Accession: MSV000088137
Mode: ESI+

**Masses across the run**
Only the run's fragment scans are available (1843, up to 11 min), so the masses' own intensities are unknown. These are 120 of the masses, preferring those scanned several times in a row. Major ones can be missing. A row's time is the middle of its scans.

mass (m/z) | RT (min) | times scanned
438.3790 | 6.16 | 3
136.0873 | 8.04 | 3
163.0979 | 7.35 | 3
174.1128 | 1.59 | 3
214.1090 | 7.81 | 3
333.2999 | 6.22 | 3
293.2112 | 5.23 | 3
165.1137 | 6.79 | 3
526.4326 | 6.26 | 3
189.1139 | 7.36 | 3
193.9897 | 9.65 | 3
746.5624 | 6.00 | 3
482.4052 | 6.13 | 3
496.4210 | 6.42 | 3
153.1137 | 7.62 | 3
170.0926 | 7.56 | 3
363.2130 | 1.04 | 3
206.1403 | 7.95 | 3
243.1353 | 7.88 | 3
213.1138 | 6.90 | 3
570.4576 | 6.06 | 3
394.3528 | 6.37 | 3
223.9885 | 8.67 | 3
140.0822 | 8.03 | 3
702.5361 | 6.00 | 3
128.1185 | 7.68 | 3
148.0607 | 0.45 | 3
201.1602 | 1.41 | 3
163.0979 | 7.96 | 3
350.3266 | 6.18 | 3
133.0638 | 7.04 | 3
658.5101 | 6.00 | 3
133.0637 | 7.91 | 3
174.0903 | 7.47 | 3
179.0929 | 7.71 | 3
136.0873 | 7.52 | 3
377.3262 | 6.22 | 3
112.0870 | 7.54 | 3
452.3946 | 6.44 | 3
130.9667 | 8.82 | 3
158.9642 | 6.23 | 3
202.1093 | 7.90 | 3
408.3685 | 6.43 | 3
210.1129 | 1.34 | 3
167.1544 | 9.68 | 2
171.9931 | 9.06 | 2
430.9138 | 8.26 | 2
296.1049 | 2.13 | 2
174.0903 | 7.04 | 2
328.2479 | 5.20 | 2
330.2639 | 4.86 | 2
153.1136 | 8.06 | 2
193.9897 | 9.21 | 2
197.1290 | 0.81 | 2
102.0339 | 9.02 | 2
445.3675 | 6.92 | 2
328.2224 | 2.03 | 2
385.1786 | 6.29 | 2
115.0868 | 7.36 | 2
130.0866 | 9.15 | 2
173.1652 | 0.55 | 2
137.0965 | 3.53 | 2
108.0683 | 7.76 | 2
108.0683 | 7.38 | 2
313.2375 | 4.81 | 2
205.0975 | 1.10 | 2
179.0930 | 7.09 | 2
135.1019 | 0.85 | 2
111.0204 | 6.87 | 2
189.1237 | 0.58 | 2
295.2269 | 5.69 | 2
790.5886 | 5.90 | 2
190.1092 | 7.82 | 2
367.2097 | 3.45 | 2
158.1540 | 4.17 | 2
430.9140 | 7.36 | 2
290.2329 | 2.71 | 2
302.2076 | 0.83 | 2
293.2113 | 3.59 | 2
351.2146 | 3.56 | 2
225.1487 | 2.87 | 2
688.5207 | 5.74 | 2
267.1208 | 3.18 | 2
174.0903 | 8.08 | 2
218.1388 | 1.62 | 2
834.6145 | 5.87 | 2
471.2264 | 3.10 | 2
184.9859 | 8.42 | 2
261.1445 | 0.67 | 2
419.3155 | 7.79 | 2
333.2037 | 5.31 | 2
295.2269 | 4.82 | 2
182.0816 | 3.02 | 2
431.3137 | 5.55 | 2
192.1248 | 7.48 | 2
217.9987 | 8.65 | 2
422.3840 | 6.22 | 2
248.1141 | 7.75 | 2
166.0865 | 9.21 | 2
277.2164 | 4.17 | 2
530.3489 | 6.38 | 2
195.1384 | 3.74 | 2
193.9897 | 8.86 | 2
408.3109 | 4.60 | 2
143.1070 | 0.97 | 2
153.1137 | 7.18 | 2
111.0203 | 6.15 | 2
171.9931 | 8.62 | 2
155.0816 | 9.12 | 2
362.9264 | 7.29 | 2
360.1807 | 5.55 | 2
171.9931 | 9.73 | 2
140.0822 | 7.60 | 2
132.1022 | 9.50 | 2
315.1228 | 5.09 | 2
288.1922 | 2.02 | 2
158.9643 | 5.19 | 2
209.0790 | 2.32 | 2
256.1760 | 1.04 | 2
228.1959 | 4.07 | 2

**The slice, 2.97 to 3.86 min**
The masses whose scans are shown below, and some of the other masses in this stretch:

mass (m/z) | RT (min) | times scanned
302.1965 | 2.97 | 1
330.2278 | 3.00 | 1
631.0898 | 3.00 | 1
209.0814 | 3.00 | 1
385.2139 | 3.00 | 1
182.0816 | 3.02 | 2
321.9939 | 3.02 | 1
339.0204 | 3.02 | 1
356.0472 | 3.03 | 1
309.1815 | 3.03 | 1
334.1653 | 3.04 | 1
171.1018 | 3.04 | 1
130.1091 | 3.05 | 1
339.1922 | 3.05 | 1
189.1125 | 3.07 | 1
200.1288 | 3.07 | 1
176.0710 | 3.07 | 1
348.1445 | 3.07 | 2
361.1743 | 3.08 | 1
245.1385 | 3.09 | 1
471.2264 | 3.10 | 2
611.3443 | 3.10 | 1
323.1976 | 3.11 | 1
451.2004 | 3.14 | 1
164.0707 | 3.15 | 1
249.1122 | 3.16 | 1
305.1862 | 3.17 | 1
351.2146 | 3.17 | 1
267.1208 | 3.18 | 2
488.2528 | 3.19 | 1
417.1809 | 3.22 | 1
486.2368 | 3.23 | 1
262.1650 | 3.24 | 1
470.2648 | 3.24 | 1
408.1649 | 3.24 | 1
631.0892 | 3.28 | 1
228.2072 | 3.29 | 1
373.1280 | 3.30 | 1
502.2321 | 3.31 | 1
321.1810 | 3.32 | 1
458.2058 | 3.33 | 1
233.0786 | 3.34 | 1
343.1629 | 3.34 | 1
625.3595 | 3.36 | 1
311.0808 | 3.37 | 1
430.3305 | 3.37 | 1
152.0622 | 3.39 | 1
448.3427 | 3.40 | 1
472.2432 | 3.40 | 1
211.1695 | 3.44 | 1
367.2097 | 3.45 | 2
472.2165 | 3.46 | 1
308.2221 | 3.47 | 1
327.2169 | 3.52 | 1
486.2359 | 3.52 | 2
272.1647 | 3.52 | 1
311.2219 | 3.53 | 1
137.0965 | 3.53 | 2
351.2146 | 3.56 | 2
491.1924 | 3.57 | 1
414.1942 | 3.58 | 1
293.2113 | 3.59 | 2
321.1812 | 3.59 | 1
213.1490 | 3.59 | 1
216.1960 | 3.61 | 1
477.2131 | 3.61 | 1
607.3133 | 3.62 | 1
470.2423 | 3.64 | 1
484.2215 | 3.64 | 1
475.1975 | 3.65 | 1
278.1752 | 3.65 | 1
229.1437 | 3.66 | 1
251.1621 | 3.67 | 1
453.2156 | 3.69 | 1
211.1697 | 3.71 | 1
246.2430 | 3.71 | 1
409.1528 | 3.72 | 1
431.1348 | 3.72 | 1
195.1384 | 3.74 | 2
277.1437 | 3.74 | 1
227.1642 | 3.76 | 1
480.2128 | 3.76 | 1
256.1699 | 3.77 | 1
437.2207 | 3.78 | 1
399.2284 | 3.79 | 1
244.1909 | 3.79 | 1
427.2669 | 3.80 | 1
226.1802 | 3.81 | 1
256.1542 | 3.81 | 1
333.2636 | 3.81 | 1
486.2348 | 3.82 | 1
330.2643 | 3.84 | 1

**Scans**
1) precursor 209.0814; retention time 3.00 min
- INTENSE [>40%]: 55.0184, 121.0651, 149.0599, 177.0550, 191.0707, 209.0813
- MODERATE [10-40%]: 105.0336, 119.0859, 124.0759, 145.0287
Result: Precursor ion composition C11H13O4+; no structure assigned.
Peak formulas, by exact mass: 55.0184 C3H3O+; 105.0336 C7H5O+; 119.0859 C9H11+ loss of C2H2O4; 121.0651 C8H9O+ loss of C3H4O3; 145.0287 C9H5O2+; 149.0599 C9H9O2+ loss of C2H4O2; 177.0550 C10H9O3+ loss of CH4O; 191.0707 C11H11O3+ loss of H2O; 209.0813 C11H13O4+ (precursor)

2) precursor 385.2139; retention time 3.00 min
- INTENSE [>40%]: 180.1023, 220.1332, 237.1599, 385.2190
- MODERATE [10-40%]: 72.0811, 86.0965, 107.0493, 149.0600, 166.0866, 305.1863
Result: Composition C22H29N2O4+; not identified further.
Peak formulas, by exact mass: 72.0811 C4H10N+; 86.0965 C5H12N+; 107.0493 C7H7O+; 149.0600 C9H9O2+; 166.0866 C9H12NO2+; 180.1023 C10H14NO2+; 220.1332 C13H18NO2+; 237.1599 C13H21N2O2+; 305.1863 C17H25N2O3+ loss of C5H4O

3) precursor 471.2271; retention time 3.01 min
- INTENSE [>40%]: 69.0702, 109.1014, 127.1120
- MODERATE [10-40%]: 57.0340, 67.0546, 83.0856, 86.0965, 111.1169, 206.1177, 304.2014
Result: Fragments with one fitting formula: 127.1120 C8H15O+, 111.1169 C8H15+, 109.1014 C8H13+, 86.0965 C5H12N+, 83.0856 C6H11+, 69.0702 C5H9+, 67.0546 C5H7+, 57.0340 C3H5O+. Tentative formulas, best first: C21H35N4O6S+ 0.20.

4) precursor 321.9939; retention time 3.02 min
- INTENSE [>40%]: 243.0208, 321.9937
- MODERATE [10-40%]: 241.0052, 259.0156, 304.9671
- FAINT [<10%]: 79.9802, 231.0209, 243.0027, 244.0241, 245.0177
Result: Composition C14H9ClNO4S+; not identified further.
Chance of each structure for C14H10ClNO5S [M+H-H2O]+: 2-(4-chloro-3-sulfamoylbenzoyl)benzoic acid, NS(=O)(=O)c1cc(C(=O)c2ccccc2C(=O)O)ccc1Cl (0.28); something else (0.72)
Peak formulas, by exact mass: 231.0209 C13H8ClO2+ loss of CHNO2S; 243.0208 C14H8ClO2+ loss of HNO2S; 259.0156 C14H8ClO3+ loss of HNOS; 321.9937 C14H9ClNO4S+ (precursor)

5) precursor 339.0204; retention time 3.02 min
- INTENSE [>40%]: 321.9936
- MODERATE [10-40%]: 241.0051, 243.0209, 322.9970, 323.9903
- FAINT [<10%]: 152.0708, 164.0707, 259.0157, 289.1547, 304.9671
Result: Formula C14H11ClN2O4S, ion [M+H]+. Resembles chlorthalidone (c1(Cl)ccc(C2(O)NC(=O)c3ccccc32)cc1S(N)(=O)=O) but not peak for peak; possibly an isomer. Class: Organoheterocyclic compounds / Isoindoles and derivatives.
Peak formulas, by exact mass: 243.0209 C14H8ClO2+ loss of H4N2O2S; 259.0157 C14H8ClO3+ loss of H4N2OS; 321.9936 C14H9ClNO4S+ loss of NH3

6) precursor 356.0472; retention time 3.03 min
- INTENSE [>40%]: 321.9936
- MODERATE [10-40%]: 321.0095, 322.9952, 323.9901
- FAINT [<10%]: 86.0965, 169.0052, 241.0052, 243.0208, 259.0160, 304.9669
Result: Elutes with scan 5, and together they fit one molecule, C14H11ClN2O4S, as [M+H]+ there and [M+NH4]+ here. chlorthalidone, NS(=O)(=O)c1cc(C2(O)NC(=O)c3ccccc32)ccc1Cl; C14H11ClN2O4S, [M+NH4]+. No standard was run. Some main peaks are unassigned, so the spectrum may be mixed.

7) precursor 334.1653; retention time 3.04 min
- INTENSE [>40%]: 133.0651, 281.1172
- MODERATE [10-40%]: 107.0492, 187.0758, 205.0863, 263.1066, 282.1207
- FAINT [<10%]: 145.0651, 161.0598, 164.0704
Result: Ion C18H24NO5+, likely [M+NH4]+ of C18H20O5; structure open.
Peak formulas, by exact mass: 107.0492 C7H7O+; 133.0651 C9H9O+; 145.0651 C10H9O+; 161.0598 C10H9O2+; 164.0704 C9H10NO2+; 187.0758 C12H11O2+; 205.0863 C12H13O3+; 263.1066 C18H15O2+; 281.1172 C18H17O3+ loss of 2 H2O + NH3

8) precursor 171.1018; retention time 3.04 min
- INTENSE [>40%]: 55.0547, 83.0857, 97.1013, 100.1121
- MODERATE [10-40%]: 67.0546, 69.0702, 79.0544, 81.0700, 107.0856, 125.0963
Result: Ion C9H15O3+, likely [M+H]+ of C9H14O3; structure open.
Peak formulas, by exact mass: 55.0547 C4H7+; 67.0546 C5H7+; 69.0702 C5H9+; 79.0544 C6H7+ loss of C3H8O3; 81.0700 C6H9+ loss of C3H6O3; 83.0857 C6H11+ loss of C3H4O3; 97.1013 C7H13+ loss of C2H2O3; 107.0856 C8H11+ loss of CH2O2 + H2O; 125.0963 C8H13O+ loss of CH2O2

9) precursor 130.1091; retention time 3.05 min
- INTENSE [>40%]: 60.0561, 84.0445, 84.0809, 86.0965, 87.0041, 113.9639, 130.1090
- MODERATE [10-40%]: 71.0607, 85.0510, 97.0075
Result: Ion C4H12N5+, likely [M+H]+ of C4H11N5; structure open. Some main peaks are unassigned, so the spectrum may be mixed.

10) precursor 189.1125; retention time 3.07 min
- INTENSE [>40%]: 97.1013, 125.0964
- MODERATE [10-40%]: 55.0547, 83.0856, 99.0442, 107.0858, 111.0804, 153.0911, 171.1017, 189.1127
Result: Ion C9H17O4+, likely [M+H]+ of C9H16O4; structure open. Likely class: Fatty Acyls.
Chance of each structure for C9H16O4 [M+H]+: Azelaic acid, O=C(O)CCCCCCCC(=O)O (0.49); 3-ethylheptanedioic acid, CCC(CCCC(=O)O)CC(=O)O (0.03); 3,4-dimethylheptanedioic acid, CC(CCC(=O)O)C(C)CC(=O)O (0.03); something else (0.45)
Peak formulas, by exact mass: 55.0547 C4H7+; 83.0856 C6H11+; 97.1013 C7H13+ loss of C2H4O4; 99.0442 C5H7O2+ loss of C4H10O2; 107.0858 C8H11+; 111.0804 C7H11O+ loss of C2H6O3; 125.0964 C8H13O+ loss of CH2O2 + H2O; 153.0911 C9H13O2+ loss of 2 H2O; 171.1017 C9H15O3+ loss of H2O; 189.1127 C9H17O4+ (precursor)

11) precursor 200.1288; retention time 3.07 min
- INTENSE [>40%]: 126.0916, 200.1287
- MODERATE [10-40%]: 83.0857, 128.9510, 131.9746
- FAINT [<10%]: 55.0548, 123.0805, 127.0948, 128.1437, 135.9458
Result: Composition C10H18NO3+; not identified further.
Peak formulas, by exact mass: 55.0548 C4H7+; 83.0857 C6H11+; 123.0805 C8H11O+ loss of C2H7NO2; 126.0916 C7H12NO+ loss of C3H6O2; 128.1437 C8H18N+ loss of C2O3; 200.1287 C10H18NO3+ (precursor)

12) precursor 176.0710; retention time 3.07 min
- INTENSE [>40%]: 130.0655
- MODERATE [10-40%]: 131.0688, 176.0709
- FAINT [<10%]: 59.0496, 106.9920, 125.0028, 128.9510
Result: Likely Indole-3-acetic acid, O=C(O)Cc1c[nH]c2ccccc12 (C10H9NO2, [M+H]+). Likely class: Indoles and derivatives.
Chance of each structure for C10H9NO2 [M+H]+: Indole-3-acetic acid, O=C(O)Cc1c[nH]c2ccccc12 (0.80); something else (0.20)
Peak formulas, by exact mass: 130.0655 C9H8N+ indolylmethyl (quinolinium); 176.0709 C10H10NO2+ (precursor)

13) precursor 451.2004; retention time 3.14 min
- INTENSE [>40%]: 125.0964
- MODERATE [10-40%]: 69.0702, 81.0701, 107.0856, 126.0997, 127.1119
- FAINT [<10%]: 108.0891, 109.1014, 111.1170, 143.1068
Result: Fragments with one fitting formula: 127.1119 C8H15O+, 125.0964 C8H13O+, 111.1170 C8H15+, 109.1014 C8H13+, 107.0856 C8H11+, 81.0701 C6H9+, 69.0702 C5H9+.

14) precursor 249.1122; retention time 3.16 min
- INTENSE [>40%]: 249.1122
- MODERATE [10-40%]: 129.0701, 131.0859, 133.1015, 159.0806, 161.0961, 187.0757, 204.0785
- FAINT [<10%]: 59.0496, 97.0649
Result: Composition C14H17O4+; not identified further.
Peak formulas, by exact mass: 59.0496 C3H7O+; 97.0649 C6H9O+; 129.0701 C10H9+; 131.0859 C10H11+; 133.1015 C10H13+; 159.0806 C11H11O+ loss of C3H6O3; 161.0961 C11H13O+ loss of C3H4O3; 187.0757 C12H11O2+ loss of C2H6O2; 204.0785 C12H12O3+•; 249.1122 C14H17O4+ (precursor)

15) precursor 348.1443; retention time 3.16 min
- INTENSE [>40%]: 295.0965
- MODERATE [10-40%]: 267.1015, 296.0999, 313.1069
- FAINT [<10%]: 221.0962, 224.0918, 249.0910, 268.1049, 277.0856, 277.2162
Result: Ion C18H22NO6+, likely [M+NH4]+ of C18H18O6; structure open.
Chance of each structure for C18H18O6 [M+NH4]+: O=C(O)CCc1ccc(O)c(-c2cc(CCC(=O)O)ccc2O)c1 (0.21); 2,2-bis(3-hydroxyphenyl)hexanedioic acid, O=C(O)CCCC(C(=O)O)(c1cccc(O)c1)c1cccc(O)c1 (0.05); something else (0.74)
Peak formulas, by exact mass: 221.0962 C16H13O+; 249.0910 C17H13O2+; 267.1015 C17H15O3+; 295.0965 C18H15O4+ loss of 2 H2O + NH3; 313.1069 C18H17O5+ loss of H2O + NH3

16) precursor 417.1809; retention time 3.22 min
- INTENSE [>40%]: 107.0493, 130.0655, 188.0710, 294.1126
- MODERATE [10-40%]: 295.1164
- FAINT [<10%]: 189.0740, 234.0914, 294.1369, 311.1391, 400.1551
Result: Ion C25H25N2O4+, likely [M+H]+ of C25H24N2O4; structure open.
Peak formulas, by exact mass: 107.0493 C7H7O+; 130.0655 C9H8N+; 188.0710 C11H10NO2+; 234.0914 C16H12NO+; 294.1126 C18H16NO3+; 311.1391 C18H19N2O3+; 400.1551 C25H22NO4+ loss of NH3

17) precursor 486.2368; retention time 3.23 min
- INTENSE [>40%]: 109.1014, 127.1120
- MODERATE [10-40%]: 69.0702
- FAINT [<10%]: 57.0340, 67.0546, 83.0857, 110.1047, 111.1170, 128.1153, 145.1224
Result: Fragments with one fitting formula: 127.1120 C8H15O+, 111.1170 C8H15+, 109.1014 C8H13+, 69.0702 C5H9+, 67.0546 C5H7+, 57.0340 C3H5O+. Tentative formulas, best first: C20H40NO10S+ 0.23.

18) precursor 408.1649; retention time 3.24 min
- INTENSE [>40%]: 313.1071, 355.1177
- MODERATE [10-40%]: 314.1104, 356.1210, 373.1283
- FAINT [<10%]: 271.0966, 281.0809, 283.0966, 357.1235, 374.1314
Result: [M+NH4]+ of C20H22O8; best candidate, uncertain: COc1cc(CCC(=O)O)cc(-c2cc(CCC(=O)O)cc(OC)c2O)c1O.
Chance of each structure for C20H22O8 [M+NH4]+: COc1cc(CCC(=O)O)cc(-c2cc(CCC(=O)O)cc(OC)c2O)c1O (0.64); something else (0.36)
Peak formulas, by exact mass: 271.0966 C16H15O4+; 281.0809 C17H13O4+; 313.1071 C18H17O5+; 355.1177 C20H19O6+ loss of 2 H2O + NH3; 373.1283 C20H21O7+ loss of H2O + NH3

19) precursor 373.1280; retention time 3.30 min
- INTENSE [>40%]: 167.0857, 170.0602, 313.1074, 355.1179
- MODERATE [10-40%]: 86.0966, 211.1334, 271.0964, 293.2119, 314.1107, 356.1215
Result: Appears at about the same time as scan 18, and the two masses fit one molecule, C20H22O8, as [M+NH4]+ there and [M+H-H2O]+ here. Without that clue: Neutral losses: H2O to 355.1179, C2H4O2 to 313.1074. Fragments with one fitting formula: 86.0966 C5H12N+.

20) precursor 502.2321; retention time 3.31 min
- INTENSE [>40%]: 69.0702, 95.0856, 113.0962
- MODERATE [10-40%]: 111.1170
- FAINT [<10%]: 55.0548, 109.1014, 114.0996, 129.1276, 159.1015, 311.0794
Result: Fragments with one fitting formula: 129.1276 C8H17O+, 113.0962 C7H13O+, 111.1170 C8H15+, 95.0856 C7H11+, 69.0702 C5H9+, 55.0548 C4H7+. Tentative formulas, best first: C20H40NO11S+ 0.21.

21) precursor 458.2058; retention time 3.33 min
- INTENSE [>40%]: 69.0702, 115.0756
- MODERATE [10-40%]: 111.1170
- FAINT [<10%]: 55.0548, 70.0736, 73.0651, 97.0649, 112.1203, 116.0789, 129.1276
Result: Fragments with one fitting formula: 129.1276 C8H17O+, 115.0756 C6H11O2+, 111.1170 C8H15+, 97.0649 C6H9O+, 73.0651 C4H9O+, 69.0702 C5H9+, 55.0548 C4H7+. Tentative formulas, best first: C18H36NO10S+ 0.21.

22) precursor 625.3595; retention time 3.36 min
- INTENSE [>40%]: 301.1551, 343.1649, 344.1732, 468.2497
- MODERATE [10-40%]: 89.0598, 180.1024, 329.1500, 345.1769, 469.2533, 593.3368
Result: Ion C34H49N4O7+, likely [M+H]+ of C34H48N4O7; structure open.
Peak formulas, by exact mass: 180.1024 C10H14NO2+; 301.1551 C17H21N2O3+; 329.1500 C18H21N2O4+; 343.1649 C19H23N2O4+; 344.1732 C19H24N2O4+•; 468.2497 C26H34N3O5+

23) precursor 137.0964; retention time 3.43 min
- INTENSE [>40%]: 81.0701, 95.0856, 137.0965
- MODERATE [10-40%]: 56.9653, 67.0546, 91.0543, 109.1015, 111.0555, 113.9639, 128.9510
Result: Composition C9H13O+; not identified further.
Peak formulas, by exact mass: 67.0546 C5H7+ loss of C4H6O; 81.0701 C6H9+ loss of C3H4O; 91.0543 C7H7+ loss of C2H6O; 95.0856 C7H11+ loss of C2H2O; 109.1015 C8H13+ loss of CO; 137.0965 C9H13O+ (precursor)

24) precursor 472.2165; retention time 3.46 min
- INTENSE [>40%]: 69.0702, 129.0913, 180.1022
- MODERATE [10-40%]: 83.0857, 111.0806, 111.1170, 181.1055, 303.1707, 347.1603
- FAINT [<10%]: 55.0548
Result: Fragments with one fitting formula: 129.0913 C7H13O2+, 111.1170 C8H15+, 111.0806 C7H11O+, 83.0857 C6H11+, 69.0702 C5H9+, 55.0548 C4H7+.

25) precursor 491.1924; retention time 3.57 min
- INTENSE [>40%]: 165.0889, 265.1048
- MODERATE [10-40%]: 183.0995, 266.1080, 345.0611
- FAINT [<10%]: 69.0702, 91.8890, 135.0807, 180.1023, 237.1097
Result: Tentative composition C20H36NaO10S+.
Peak formulas, by exact mass: 69.0702 C5H9+; 135.0807 C9H11O+; 165.0889 C8H14NaO2+; 183.0995 C8H16NaO3+; 237.1097 C11H18NaO4+; 345.0611 C12H18NaO8S+

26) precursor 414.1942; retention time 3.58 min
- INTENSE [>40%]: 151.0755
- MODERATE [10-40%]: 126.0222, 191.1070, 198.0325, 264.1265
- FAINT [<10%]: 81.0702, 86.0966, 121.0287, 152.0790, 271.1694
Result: Ion C20H32NO6S+, likely [M+H]+ of C20H31NO6S; structure open. Likely class: Benzopyrans.
Chance of each structure for C20H31NO6S [M+H]+: Cc1c(O)cc2c(c1C)OC(C)(CCCC(C)C(=O)NCCS(=O)(=O)O)CC2 (in silico) (0.21); something else (0.79)
Peak formulas, by exact mass: 81.0702 C6H9+; 86.0966 C5H12N+; 121.0287 C7H5O2+; 126.0222 C2H8NO3S+; 151.0755 C9H11O2+; 191.1070 C12H15O2+; 264.1265 C11H22NO4S+; 271.1694 C18H23O2+

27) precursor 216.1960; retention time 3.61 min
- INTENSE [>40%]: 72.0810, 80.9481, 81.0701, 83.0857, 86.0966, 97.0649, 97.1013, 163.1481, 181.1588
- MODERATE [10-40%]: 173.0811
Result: Composition C12H26NO2+; not identified further.
Peak formulas, by exact mass: 81.0701 C6H9+; 83.0857 C6H11+; 97.0649 C6H9O+; 97.1013 C7H13+; 163.1481 C12H19+ loss of 2 H2O + NH3; 181.1588 C12H21O+ loss of H2O + NH3

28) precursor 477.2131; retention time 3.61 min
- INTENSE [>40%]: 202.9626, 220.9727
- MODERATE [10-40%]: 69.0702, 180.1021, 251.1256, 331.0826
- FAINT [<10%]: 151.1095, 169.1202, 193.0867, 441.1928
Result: Ion C20H38NaO9S+, likely [M+Na]+ of C20H38O9S; structure open.
Peak formulas, by exact mass: 69.0702 C5H9+; 151.1095 C8H16NaO+; 169.1202 C8H18NaO2+; 193.0867 C11H13O3+; 202.9626 C4H4NaO6S+; 220.9727 C4H6NaO7S+; 251.1256 C12H20NaO4+; 331.0826 C12H20NaO7S+

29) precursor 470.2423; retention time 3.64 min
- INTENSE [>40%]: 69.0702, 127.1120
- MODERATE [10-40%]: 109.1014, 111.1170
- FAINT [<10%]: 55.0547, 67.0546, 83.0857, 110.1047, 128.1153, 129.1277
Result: Tentative composition C20H40NO9S+. This ion alone may not settle the call.
Peak formulas, by exact mass: 69.0702 C5H9+; 109.1014 C8H13+; 111.1170 C8H15+; 127.1120 C8H15O+

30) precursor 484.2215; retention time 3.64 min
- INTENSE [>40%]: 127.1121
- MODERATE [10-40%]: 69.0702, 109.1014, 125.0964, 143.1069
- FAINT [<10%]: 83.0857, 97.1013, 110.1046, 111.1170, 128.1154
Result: Fragments with one fitting formula: 143.1069 C8H15O2+, 127.1121 C8H15O+, 125.0964 C8H13O+, 111.1170 C8H15+, 109.1014 C8H13+, 97.1013 C7H13+, 69.0702 C5H9+. Tentative formulas, best first: C20H38NO10S+ 0.39.

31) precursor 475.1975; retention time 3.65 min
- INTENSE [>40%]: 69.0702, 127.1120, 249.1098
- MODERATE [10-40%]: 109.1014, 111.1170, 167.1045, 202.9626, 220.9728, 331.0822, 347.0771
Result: Tentative composition C20H36NaO9S+.
Peak formulas, by exact mass: 69.0702 C5H9+; 109.1014 C8H13+; 111.1170 C8H15+; 127.1120 C8H15O+; 167.1045 C8H16NaO2+; 202.9626 C4H4NaO6S+; 220.9728 C4H6NaO7S+; 249.1098 C12H18NaO4+; 331.0822 C12H20NaO7S+; 347.0771 C12H20NaO8S+

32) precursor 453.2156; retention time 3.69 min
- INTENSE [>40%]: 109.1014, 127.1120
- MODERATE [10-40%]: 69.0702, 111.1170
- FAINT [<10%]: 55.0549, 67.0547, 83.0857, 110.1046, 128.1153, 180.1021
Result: Tentative composition C20H37O9S+. This ion alone may not settle the call.
Peak formulas, by exact mass: 69.0702 C5H9+; 83.0857 C6H11+; 109.1014 C8H13+; 111.1170 C8H15+; 127.1120 C8H15O+

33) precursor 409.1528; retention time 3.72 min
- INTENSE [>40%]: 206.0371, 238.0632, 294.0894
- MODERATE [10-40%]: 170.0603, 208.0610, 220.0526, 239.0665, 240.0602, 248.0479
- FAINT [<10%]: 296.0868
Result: amlodipine, CCOC(=O)C1=C(COCCN)NC(C)=C(C(=O)OC)C1c1ccccc1Cl; C20H25ClN2O5, [M+H]+. No standard was run.
Chance of each structure for C20H25ClN2O5 [M+H]+: amlodipine, CCOC(=O)C1=C(COCCN)NC(C)=C(C(=O)OC)C1c1ccccc1Cl (0.99); something else (0.01)
Peak formulas, by exact mass: 170.0603 C11H8NO+; 206.0371 C11H9ClNO+; 208.0610 C10H10NO4+; 220.0526 C12H11ClNO+; 238.0632 C12H13ClNO2+; 248.0479 C13H11ClNO2+; 294.0894 C15H17ClNO3+

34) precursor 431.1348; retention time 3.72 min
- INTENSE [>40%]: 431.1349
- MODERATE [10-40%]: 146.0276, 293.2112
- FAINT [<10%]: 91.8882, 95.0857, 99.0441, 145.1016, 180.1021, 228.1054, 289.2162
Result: Comes out with scan 33, and the two masses fit one molecule, C20H25ClN2O5, as [M+H]+ there and [M+Na]+ here. That would make the ion C20H25ClN2NaO5+.
Peak formulas, by exact mass: 95.0857 C7H11+; 99.0441 C5H7O2+; 145.1016 C11H13+; 180.1021 C10H14NO2+; 431.1349 C20H25ClN2NaO5+ (precursor)

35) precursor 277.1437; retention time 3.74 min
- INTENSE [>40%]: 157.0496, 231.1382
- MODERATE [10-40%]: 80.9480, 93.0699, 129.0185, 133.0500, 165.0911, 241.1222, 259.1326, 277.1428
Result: Precursor ion composition C16H21O4+; no structure assigned.
Peak formulas, by exact mass: 93.0699 C7H9+; 129.0185 C5H5O4+; 133.0500 C5H9O4+; 157.0496 C7H9O4+; 165.0911 C10H13O2+; 231.1382 C15H19O2+ loss of CH2O2; 241.1222 C16H17O2+ loss of 2 H2O; 259.1326 C16H19O3+ loss of H2O; 277.1428 C16H21O4+ (precursor)

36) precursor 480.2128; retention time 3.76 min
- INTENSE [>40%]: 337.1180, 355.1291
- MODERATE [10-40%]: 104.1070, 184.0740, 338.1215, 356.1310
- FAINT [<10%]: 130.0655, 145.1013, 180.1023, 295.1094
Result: Fragments with one fitting formula: 145.1013 C11H13+, 130.0655 C9H8N+, 104.1070 C5H14NO+.

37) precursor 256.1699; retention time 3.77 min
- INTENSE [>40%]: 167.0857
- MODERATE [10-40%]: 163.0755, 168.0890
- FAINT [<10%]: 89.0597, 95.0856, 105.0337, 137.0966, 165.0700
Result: Composition C17H22NO+; not identified further. Likely class: Benzene and substituted derivatives.
Peak formulas, by exact mass: 105.0337 C7H5O+; 167.0857 C13H11+ loss of C4H11NO

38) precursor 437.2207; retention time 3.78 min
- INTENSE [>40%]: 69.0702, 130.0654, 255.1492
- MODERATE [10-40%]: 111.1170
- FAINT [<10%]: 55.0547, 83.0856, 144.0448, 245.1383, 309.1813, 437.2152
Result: Fragments with one fitting formula: 130.0654 C9H8N+, 111.1170 C8H15+, 83.0856 C6H11+, 69.0702 C5H9+, 55.0547 C4H7+.

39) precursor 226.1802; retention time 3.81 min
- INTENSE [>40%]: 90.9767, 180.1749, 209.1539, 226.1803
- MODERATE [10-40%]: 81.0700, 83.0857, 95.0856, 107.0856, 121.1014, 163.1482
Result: Composition C13H24NO2+; not identified further.
Peak formulas, by exact mass: 81.0700 C6H9+; 83.0857 C6H11+; 95.0856 C7H11+; 107.0856 C8H11+; 121.1014 C9H13+; 163.1482 C12H19+ loss of CH5NO2; 180.1749 C12H22N+ loss of CH2O2; 209.1539 C13H21O2+ loss of NH3; 226.1803 C13H24NO2+ (precursor)

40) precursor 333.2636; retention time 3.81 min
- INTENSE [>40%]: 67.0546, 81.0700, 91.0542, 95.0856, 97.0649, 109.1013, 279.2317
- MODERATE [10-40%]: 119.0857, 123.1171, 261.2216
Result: Ion C18H37O5+, likely [M+H]+ of C18H36O5; structure open.
Peak formulas, by exact mass: 67.0546 C5H7+; 81.0700 C6H9+; 91.0542 C7H7+; 95.0856 C7H11+; 97.0649 C6H9O+; 109.1013 C8H13+; 119.0857 C9H11+; 123.1171 C9H15+; 261.2216 C18H29O+; 279.2317 C18H31O2+ loss of 3 H2O

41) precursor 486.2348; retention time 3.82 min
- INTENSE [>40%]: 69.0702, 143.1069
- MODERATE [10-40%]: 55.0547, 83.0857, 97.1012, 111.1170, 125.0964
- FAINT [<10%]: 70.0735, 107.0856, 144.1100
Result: Fragments with one fitting formula: 143.1069 C8H15O2+, 125.0964 C8H13O+, 111.1170 C8H15+, 97.1012 C7H13+, 83.0857 C6H11+, 69.0702 C5H9+, 55.0547 C4H7+. Tentative formulas, best first: C23H36NO10+ 0.18; C24H40NO5S2+ 0.16.

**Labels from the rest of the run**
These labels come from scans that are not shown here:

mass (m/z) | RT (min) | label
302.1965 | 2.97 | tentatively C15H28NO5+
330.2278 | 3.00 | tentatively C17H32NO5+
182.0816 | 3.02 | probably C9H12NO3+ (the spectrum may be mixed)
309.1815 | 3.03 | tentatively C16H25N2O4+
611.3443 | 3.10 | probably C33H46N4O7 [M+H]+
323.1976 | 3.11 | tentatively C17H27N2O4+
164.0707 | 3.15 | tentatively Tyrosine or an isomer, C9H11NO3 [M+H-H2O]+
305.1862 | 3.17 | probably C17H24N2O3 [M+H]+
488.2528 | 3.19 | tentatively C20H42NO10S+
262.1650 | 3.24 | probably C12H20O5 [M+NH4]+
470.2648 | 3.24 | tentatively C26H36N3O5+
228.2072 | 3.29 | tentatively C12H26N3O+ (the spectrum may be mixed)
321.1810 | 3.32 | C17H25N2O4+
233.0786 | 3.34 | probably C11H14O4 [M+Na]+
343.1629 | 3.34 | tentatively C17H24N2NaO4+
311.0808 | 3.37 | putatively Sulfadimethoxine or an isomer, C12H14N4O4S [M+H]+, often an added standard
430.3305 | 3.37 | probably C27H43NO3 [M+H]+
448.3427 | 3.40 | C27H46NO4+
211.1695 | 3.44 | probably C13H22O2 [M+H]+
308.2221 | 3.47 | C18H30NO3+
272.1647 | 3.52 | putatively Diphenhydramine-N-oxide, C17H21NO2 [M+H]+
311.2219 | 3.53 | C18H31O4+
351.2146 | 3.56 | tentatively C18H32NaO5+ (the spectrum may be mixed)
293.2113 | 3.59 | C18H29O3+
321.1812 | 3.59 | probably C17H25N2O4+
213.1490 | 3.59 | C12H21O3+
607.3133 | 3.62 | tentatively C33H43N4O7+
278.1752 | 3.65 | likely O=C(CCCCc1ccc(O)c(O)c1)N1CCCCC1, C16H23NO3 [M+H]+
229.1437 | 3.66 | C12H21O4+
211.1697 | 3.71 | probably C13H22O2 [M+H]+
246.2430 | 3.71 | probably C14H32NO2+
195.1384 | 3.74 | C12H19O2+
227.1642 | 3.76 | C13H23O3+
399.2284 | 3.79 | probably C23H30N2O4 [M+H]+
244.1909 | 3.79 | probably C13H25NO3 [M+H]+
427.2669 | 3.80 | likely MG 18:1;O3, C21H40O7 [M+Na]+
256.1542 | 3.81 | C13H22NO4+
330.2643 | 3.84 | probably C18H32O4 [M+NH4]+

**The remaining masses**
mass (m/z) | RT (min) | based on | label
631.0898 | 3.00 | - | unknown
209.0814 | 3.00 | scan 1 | C11H13O4+
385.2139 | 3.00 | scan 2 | C22H29N2O4+
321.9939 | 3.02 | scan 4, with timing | probably [M+H-NH3]+ of the molecule that gives 356.0472 (likely chlorthalidone)
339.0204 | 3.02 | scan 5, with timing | probably [M+H]+ of the molecule that gives 356.0472 (likely chlorthalidone)
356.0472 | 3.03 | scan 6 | likely chlorthalidone, C14H11ClN2O4S [M+NH4]+ (the spectrum may be mixed)
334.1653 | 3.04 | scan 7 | probably C18H20O5 [M+NH4]+
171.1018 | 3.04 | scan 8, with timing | probably [M+H-H2O]+ of the molecule that gives 189.1125 (C9H16O4)
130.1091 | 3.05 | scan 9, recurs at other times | probably C4H11N5 [M+H]+ (the spectrum may be mixed) (perhaps background, or a peak's tail)
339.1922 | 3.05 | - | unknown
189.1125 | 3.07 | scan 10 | probably C9H16O4 [M+H]+
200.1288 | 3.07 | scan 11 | C10H18NO3+
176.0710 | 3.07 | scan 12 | likely Indole-3-acetic acid, C10H9NO2 [M+H]+
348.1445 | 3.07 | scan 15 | probably C18H18O6 [M+NH4]+
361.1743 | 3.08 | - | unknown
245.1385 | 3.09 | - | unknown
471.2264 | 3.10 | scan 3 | unknown
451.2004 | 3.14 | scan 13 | unknown
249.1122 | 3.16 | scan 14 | C14H17O4+
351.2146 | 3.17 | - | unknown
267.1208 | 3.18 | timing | probably [M+Na]+ of the molecule that gives 262.1650 (C12H20O5)
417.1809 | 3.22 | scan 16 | probably C25H24N2O4 [M+H]+
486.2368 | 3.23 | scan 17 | unknown
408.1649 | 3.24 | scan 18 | tentatively COc1cc(CCC(=O)O)cc(-c2cc(CCC(=O)O)cc(OC)c2O)c1O, C20H22O8 [M+NH4]+
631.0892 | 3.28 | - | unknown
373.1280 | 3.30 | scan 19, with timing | probably [M+H-H2O]+ of the molecule that gives 408.1649 (C20H22O8)
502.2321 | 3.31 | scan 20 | unknown
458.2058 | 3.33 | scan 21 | unknown
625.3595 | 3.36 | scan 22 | probably C34H48N4O7 [M+H]+
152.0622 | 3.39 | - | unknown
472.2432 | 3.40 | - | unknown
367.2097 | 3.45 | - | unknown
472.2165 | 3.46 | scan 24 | unknown
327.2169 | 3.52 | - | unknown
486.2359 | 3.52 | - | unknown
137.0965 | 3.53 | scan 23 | C9H13O+
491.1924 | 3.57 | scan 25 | tentatively C20H36NaO10S+
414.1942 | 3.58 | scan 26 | probably C20H31NO6S [M+H]+
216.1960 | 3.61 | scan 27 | C12H26NO2+
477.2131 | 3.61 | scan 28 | probably C20H38O9S [M+Na]+
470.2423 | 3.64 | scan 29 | tentatively C20H40NO9S+
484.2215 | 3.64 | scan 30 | unknown
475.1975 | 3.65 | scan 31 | tentatively C20H36NaO9S+
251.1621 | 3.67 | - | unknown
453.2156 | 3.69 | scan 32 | tentatively C20H37O9S+
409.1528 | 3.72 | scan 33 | amlodipine, C20H25ClN2O5 [M+H]+
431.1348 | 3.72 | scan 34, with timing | probably [M+Na]+ of the molecule that gives 409.1528 (amlodipine)
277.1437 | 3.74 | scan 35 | C16H21O4+
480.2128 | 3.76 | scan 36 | unknown
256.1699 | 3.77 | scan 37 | C17H22NO+
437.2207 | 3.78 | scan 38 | unknown
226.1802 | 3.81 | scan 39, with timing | probably [M+H-H2O]+ of the molecule that gives 244.1909 (C13H25NO3)
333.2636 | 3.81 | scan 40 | probably C18H36O5 [M+H]+
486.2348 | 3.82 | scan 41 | unknown

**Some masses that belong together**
- At 3.03 min, 3 masses probably come from one molecule, likely chlorthalidone (C14H11ClN2O4S): 356.0472 [M+NH4]+, 339.0204 [M+H]+ and 321.9939 [M+H-NH3]+.
- At 3.07 min, 2 masses probably come from one molecule, C9H16O4: 189.1125 [M+H]+ and 171.1018 [M+H-H2O]+.
- At 3.24 min, 2 masses probably come from one molecule, C12H20O5: 262.1650 [M+NH4]+ and 267.1208 [M+Na]+.
- At 3.24 min, 2 masses probably come from one molecule, tentatively COc1cc(CCC(=O)O)cc(-c2cc(CCC(=O)O)cc(OC)c2O)c1O (C20H22O8): 408.1649 [M+NH4]+ and 373.1280 [M+H-H2O]+.
- At 3.72 min, 2 masses probably come from one molecule, amlodipine (C20H25ClN2O5): 409.1528 [M+H]+ and 431.1348 [M+Na]+.
- At 3.79 min, 2 masses probably come from one molecule, C13H25NO3: 244.1909 [M+H]+ and 226.1802 [M+H-H2O]+.